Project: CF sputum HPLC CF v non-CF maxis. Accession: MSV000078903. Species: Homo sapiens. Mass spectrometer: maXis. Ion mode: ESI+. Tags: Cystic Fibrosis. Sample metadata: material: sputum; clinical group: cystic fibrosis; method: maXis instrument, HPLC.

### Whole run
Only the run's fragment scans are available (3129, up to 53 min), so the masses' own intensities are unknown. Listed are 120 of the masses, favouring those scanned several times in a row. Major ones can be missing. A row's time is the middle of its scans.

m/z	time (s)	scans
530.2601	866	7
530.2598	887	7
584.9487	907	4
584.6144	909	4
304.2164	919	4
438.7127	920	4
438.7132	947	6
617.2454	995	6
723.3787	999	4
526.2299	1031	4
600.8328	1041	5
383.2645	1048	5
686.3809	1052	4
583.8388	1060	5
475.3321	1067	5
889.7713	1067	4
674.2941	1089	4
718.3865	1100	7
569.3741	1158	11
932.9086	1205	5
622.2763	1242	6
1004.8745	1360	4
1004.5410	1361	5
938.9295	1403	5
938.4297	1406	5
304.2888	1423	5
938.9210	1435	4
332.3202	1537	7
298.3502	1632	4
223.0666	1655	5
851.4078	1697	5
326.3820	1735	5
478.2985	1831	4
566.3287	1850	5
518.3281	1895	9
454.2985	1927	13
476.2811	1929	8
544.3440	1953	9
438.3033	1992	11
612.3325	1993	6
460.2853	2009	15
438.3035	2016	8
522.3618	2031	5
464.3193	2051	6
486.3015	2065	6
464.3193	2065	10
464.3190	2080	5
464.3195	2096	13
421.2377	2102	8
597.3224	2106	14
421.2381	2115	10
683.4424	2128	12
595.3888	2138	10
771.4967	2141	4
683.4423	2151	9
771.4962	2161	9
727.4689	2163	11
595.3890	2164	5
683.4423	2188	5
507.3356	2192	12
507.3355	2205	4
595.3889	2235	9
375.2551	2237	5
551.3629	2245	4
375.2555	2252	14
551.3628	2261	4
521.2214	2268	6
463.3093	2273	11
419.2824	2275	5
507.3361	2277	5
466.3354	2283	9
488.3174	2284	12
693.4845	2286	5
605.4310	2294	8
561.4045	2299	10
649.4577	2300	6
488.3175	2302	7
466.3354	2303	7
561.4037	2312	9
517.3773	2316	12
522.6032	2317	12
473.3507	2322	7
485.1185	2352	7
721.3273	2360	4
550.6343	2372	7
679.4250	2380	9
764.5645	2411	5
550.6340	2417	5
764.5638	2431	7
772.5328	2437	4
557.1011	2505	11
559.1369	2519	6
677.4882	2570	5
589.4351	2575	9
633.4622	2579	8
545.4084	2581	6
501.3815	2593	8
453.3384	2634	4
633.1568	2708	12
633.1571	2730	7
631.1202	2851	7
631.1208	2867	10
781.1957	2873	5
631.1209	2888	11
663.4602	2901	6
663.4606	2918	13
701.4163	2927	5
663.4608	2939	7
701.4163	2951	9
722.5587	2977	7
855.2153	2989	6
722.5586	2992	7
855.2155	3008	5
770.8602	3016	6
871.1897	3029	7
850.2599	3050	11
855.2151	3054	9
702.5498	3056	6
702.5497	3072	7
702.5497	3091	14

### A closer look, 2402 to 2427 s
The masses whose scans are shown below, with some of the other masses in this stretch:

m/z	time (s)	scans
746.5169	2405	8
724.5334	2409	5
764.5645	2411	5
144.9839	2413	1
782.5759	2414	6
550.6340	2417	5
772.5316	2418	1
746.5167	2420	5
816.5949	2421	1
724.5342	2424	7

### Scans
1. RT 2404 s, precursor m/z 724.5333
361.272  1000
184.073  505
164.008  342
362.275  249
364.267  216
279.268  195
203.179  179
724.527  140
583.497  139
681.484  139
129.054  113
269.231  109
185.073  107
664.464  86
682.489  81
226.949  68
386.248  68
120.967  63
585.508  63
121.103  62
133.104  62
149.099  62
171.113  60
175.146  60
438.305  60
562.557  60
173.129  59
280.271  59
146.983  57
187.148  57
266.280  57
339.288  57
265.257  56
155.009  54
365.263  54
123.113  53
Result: C41H75NO7P+; most likely C41H74NO7P as [M+H]+. No structure assigned. Likely class: Glycerophospholipids.
Assigned peaks:
m/z 120.967 C2H2O4P+
m/z 121.103 C9H13+
m/z 129.054 C6H9O3+
m/z 146.983 C4H4O4P+
m/z 155.009 C3H8O5P+
m/z 164.008 C4H7NO4P+
m/z 175.146 C13H19+
m/z 187.148 C14H19+
m/z 203.179 C15H23+
m/z 266.280 C18H36N+
m/z 279.268 C19H35O+
m/z 339.288 C21H39O3+
m/z 361.272 C23H37O3+
m/z 562.557 C37H72NO2+
m/z 664.464 C38H67NO6P+ (loss of C3H8O)
m/z 681.484 C39H70O7P+ (loss of C2H5N)
m/z 724.527 C41H75NO7P+ (precursor)

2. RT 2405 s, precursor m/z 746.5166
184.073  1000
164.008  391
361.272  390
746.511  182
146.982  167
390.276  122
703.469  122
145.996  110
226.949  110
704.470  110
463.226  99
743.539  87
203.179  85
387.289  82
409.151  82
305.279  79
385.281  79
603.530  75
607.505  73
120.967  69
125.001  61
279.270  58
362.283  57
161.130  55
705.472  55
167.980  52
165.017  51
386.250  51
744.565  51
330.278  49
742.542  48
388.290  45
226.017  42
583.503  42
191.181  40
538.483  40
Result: The ion is C41H74NNaO7P+. Likely class: Glycerophospholipids. This ion alone may not settle the call.
Assigned peaks:
m/z 120.967 C2H2O4P+
m/z 145.996 C2H6NNaO3P+
m/z 146.982 C2H5NaO4P+
m/z 167.980 C4H4NNaO3P+
m/z 191.181 C14H23+
m/z 203.179 C15H23+
m/z 279.270 C19H35O+
m/z 388.290 C19H44NNaO3P+
m/z 463.226 C23H37NaO6P+
m/z 703.469 C39H69NaO7P+ (loss of C2H5N)
m/z 746.511 C41H74NNaO7P+ (precursor)

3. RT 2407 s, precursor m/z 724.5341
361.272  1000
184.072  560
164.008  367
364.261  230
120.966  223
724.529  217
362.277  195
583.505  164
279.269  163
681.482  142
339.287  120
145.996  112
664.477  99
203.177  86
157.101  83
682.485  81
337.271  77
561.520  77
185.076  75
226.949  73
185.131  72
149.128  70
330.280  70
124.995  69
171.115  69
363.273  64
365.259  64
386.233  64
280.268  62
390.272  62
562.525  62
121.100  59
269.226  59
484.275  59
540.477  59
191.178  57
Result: C41H75NO7P+; most likely C41H74NO7P as [M+H]+. No structure assigned. Likely class: Glycerophospholipids.
Assigned peaks:
m/z 120.966 C2H2O4P+
m/z 121.100 C9H13+
m/z 157.101 C12H13+
m/z 171.115 C13H15+
m/z 184.072 C5H15NO4P+
m/z 185.131 C14H17+
m/z 191.178 C14H23+
m/z 203.177 C15H23+
m/z 269.226 C20H29+
m/z 279.269 C19H35O+
m/z 330.280 C22H36NO+
m/z 337.271 C21H37O3+
m/z 339.287 C21H39O3+
m/z 361.272 C23H37O3+
m/z 390.272 C20H41NO4P+
m/z 540.477 C36H62NO2+
m/z 583.505 C39H67O3+
m/z 681.482 C39H70O7P+ (loss of C2H5N)
m/z 682.485 C38H69NO7P+ (loss of C3H6)
m/z 724.529 C41H75NO7P+ (precursor)

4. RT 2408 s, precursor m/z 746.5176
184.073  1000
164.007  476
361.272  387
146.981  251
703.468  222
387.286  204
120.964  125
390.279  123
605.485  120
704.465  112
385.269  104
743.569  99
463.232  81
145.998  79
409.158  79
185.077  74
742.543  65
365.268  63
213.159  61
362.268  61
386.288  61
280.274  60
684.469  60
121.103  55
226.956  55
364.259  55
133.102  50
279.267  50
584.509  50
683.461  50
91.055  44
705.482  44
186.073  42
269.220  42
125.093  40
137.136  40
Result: The ion is C41H74NNaO7P+. Likely class: Glycerophospholipids. This ion alone may not settle the call.
Assigned peaks:
m/z 91.055 C7H7+
m/z 125.093 C6H14NaO+
m/z 133.102 C10H13+
m/z 146.981 C2H5NaO4P+
m/z 164.007 C2H8NNaO4P+
m/z 186.073 C6H13NNaO4+
m/z 605.485 C39H66NaO3+
m/z 703.468 C39H69NaO7P+ (loss of C2H5N)
m/z 704.465 C38H68NNaO7P+ (loss of C3H6)

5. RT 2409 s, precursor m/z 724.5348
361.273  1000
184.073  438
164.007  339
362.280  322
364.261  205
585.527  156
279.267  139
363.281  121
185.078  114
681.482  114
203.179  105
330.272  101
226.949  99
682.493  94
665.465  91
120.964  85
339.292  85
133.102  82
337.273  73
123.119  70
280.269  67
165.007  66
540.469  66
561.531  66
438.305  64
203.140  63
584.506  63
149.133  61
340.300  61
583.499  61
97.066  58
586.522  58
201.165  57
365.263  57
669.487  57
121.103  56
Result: C41H75NO7P+; most likely C41H74NO7P as [M+H]+. No structure assigned. Likely class: Glycerophospholipids.
Assigned peaks:
m/z 97.066 C6H9O+
m/z 133.102 C10H13+
m/z 149.133 C11H17+
m/z 201.165 C15H21+
m/z 203.179 C15H23+
m/z 279.267 C19H35O+
m/z 337.273 C21H37O3+
m/z 340.300 C24H38N+
m/z 361.273 C23H37O3+
m/z 585.527 C39H69O3+
m/z 669.487 C38H70O7P+ (loss of C3H5N)
m/z 681.482 C39H70O7P+ (loss of C2H5N)

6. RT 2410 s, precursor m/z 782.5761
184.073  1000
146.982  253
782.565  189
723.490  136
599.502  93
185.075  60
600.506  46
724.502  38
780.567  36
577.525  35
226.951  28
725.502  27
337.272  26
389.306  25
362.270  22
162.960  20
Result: The ion is C42H82NNaO8P+. Likely class: Glycerophospholipids.
Assigned peaks:
m/z 723.490 C39H73NaO8P+ (loss of C3H9N)
m/z 782.565 C42H82NNaO8P+ (precursor)

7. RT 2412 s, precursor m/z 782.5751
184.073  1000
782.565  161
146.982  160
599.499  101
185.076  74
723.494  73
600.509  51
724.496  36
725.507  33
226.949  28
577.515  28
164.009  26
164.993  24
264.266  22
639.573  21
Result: The ion is C42H82NNaO8P+. Likely class: Glycerophospholipids.
Assigned peaks:
m/z 146.982 C2H5NaO4P+
m/z 723.494 C39H73NaO8P+ (loss of C3H9N)
m/z 782.565 C42H82NNaO8P+ (precursor)

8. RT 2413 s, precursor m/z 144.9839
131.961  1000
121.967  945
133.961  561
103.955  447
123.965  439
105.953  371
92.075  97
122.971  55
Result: Likely inorganic or metal-containing ion.

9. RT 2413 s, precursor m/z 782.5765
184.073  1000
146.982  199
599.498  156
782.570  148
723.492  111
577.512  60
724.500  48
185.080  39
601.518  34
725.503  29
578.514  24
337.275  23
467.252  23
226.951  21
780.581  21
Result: The ion is C42H82NNaO8P+. Likely class: Glycerophospholipids.
Assigned peaks:
m/z 723.492 C39H73NaO8P+ (loss of C3H9N)
m/z 782.570 C42H82NNaO8P+ (precursor)

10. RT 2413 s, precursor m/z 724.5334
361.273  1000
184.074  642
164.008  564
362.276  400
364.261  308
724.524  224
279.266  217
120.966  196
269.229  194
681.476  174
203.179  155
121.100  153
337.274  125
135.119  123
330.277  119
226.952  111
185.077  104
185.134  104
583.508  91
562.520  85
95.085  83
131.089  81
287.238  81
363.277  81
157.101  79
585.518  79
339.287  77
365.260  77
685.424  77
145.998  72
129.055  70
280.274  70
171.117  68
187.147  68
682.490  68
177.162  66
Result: The ion is C41H75NO7P+. Likely class: Glycerophospholipids.
Assigned peaks:
m/z 95.085 C7H11+
m/z 121.100 C9H13+
m/z 129.055 C6H9O3+
m/z 157.101 C12H13+
m/z 171.117 C13H15+
m/z 177.162 C13H21+
m/z 185.134 C14H17+
m/z 187.147 C14H19+
m/z 203.179 C15H23+
m/z 279.266 C19H35O+
m/z 287.238 C20H31O+
m/z 330.277 C22H36NO+
m/z 337.274 C21H37O3+
m/z 339.287 C21H39O3+
m/z 361.273 C23H37O3+
m/z 562.520 C36H68NO3+
m/z 583.508 C39H67O3+
m/z 681.476 C39H70O7P+ (loss of C2H5N)
m/z 724.524 C41H75NO7P+ (precursor)

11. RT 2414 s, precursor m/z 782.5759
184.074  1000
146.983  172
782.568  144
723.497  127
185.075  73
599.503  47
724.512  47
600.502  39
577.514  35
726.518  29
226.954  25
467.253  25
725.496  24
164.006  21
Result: The ion is C42H82NNaO8P+. Likely class: Glycerophospholipids.
Assigned peaks:
m/z 146.983 C4H4O4P+
m/z 723.497 C39H73NaO8P+ (loss of C3H9N)
m/z 782.568 C42H82NNaO8P+ (precursor)

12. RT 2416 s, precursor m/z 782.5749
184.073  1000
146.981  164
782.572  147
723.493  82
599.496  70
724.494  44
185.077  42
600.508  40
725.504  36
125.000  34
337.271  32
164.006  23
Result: The ion is C42H82NNaO8P+. Likely class: Glycerophospholipids.
Assigned peaks:
m/z 146.981 C2H5NaO4P+
m/z 723.493 C39H73NaO8P+ (loss of C3H9N)
m/z 724.494 C38H72NNaO8P+ (loss of C4H10)
m/z 782.572 C42H82NNaO8P+ (precursor)

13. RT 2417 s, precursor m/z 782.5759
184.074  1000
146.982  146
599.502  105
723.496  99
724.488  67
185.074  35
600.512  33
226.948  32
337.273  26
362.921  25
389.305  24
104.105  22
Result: The ion is C42H82NNaO8P+. Likely class: Glycerophospholipids.
Assigned peaks:
m/z 723.496 C39H73NaO8P+ (loss of C3H9N)
m/z 724.488 C38H72NNaO8P+ (loss of C4H10)

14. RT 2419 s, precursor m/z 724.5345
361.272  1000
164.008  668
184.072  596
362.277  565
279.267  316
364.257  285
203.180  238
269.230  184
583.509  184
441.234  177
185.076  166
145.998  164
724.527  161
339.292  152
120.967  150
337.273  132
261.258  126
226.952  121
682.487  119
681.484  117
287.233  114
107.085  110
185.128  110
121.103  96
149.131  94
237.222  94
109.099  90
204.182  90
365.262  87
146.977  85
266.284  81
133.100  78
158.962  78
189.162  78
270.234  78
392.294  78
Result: The ion is C41H75NO7P+. Likely class: Glycerophospholipids.
Assigned peaks:
m/z 107.085 C8H11+
m/z 120.967 C2H2O4P+
m/z 133.100 C10H13+
m/z 149.131 C11H17+
m/z 184.072 C5H15NO4P+
m/z 189.162 C14H21+
m/z 203.180 C15H23+
m/z 237.222 C16H29O+
m/z 261.258 C19H33+
m/z 266.284 C18H36N+
m/z 279.267 C19H35O+
m/z 287.233 C20H31O+
m/z 337.273 C21H37O3+
m/z 361.272 C23H37O3+
m/z 362.277 C19H41NO3P+
m/z 364.257 C18H39NO4P+
m/z 441.234 C23H38O6P+
m/z 583.509 C39H67O3+
m/z 681.484 C39H70O7P+ (loss of C2H5N)
m/z 724.527 C41H75NO7P+ (precursor)

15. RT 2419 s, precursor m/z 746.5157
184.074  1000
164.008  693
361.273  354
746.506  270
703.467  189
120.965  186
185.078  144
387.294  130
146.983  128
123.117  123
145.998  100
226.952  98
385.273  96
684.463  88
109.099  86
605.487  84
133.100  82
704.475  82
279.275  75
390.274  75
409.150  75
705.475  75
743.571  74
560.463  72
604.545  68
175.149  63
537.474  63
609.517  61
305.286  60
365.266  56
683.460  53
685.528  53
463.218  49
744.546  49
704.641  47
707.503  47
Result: The ion is C41H74NNaO7P+. Likely class: Glycerophospholipids. This ion alone may not settle the call.
Assigned peaks:
m/z 123.117 C9H15+
m/z 175.149 C13H19+
m/z 305.286 C21H37O+
m/z 387.294 C20H45NaO3P+
m/z 463.218 C23H37NaO6P+
m/z 605.487 C39H66NaO3+
m/z 684.463 C39H68NNaO5P+ (loss of C2H6O2)
m/z 703.467 C39H69NaO7P+ (loss of C2H5N)
m/z 746.506 C41H74NNaO7P+ (precursor)

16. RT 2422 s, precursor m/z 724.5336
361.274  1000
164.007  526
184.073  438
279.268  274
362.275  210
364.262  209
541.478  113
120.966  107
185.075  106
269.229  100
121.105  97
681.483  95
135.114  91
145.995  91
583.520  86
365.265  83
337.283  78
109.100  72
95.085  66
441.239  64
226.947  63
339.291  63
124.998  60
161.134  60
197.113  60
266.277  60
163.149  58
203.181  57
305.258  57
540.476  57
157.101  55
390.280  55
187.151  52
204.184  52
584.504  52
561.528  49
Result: The ion is C41H75NO7P+. Likely class: Glycerophospholipids.
Assigned peaks:
m/z 95.085 C7H11+
m/z 109.100 C8H13+
m/z 124.998 C2H6O4P+
m/z 157.101 C12H13+
m/z 161.134 C12H17+
m/z 163.149 C12H19+
m/z 279.268 C19H35O+
m/z 337.283 C18H42O3P+
m/z 361.274 C23H37O3+
m/z 441.239 C23H38O6P+
m/z 540.476 C36H62NO2+
m/z 561.528 C37H69O3+
m/z 583.520 C36H72O3P+
m/z 584.504 C38H66NO3+
m/z 681.483 C39H70O7P+ (loss of C2H5N)

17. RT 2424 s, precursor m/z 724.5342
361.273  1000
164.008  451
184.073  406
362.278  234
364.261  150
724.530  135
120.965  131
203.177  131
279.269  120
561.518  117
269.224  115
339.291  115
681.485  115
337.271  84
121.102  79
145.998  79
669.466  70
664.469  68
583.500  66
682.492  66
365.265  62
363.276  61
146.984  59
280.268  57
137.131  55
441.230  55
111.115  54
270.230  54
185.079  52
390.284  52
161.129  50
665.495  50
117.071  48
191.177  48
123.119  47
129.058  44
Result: C41H75NO7P+; most likely C41H74NO7P as [M+H]+. No structure assigned. Likely class: Glycerophospholipids.
Assigned peaks:
m/z 111.115 C8H15+
m/z 117.071 C9H9+
m/z 121.102 C9H13+
m/z 137.131 C10H17+
m/z 145.998 C4H5NO3P+
m/z 146.984 C4H4O4P+
m/z 191.177 C14H23+
m/z 203.177 C15H23+
m/z 269.224 C20H29+
m/z 279.269 C19H35O+
m/z 337.271 C21H37O3+
m/z 361.273 C23H37O3+
m/z 664.469 C38H67NO6P+ (loss of C3H8O)
m/z 665.495 C39H70O6P+ (loss of C2H5NO)
m/z 681.485 C39H70O7P+ (loss of C2H5N)
m/z 724.530 C41H75NO7P+ (precursor)

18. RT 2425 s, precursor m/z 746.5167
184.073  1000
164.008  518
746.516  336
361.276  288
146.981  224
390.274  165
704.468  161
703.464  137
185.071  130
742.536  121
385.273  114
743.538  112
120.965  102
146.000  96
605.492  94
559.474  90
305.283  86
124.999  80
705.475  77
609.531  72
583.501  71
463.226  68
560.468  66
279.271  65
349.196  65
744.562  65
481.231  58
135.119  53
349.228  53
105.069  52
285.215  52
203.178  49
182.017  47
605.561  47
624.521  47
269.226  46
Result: The ion is C41H74NNaO7P+. Likely class: Glycerophospholipids. This ion alone may not settle the call.
Assigned peaks:
m/z 105.069 C8H9+
m/z 146.000 C4H5NO3P+
m/z 146.981 C2H5NaO4P+
m/z 164.008 C2H8NNaO4P+
m/z 182.017 C2H10NNaO5P+
m/z 285.215 C18H30NaO+
m/z 609.531 C38H74O3P+
m/z 703.464 C39H69NaO7P+ (loss of C2H5N)
m/z 704.468 C38H68NNaO7P+ (loss of C3H6)
m/z 746.516 C41H74NNaO7P+ (precursor)

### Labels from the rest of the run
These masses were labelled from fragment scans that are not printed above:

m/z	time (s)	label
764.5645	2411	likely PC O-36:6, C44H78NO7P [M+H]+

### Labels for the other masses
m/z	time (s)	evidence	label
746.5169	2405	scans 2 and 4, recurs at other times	probably C41H74NNaO7P+ (perhaps background, or a peak's tail)
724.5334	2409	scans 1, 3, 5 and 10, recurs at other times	probably C41H74NO7P [M+H]+ (perhaps background, or a peak's tail)
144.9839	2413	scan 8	probably an inorganic or metal-containing ion
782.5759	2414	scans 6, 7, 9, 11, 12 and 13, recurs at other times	C42H82NNaO8P+ (perhaps background, or a peak's tail)
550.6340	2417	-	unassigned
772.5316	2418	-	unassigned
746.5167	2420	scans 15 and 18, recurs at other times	probably C41H74NNaO7P+ (perhaps background, or a peak's tail)
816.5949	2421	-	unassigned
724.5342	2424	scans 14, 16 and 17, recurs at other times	probably C41H74NO7P [M+H]+ (perhaps background, or a peak's tail)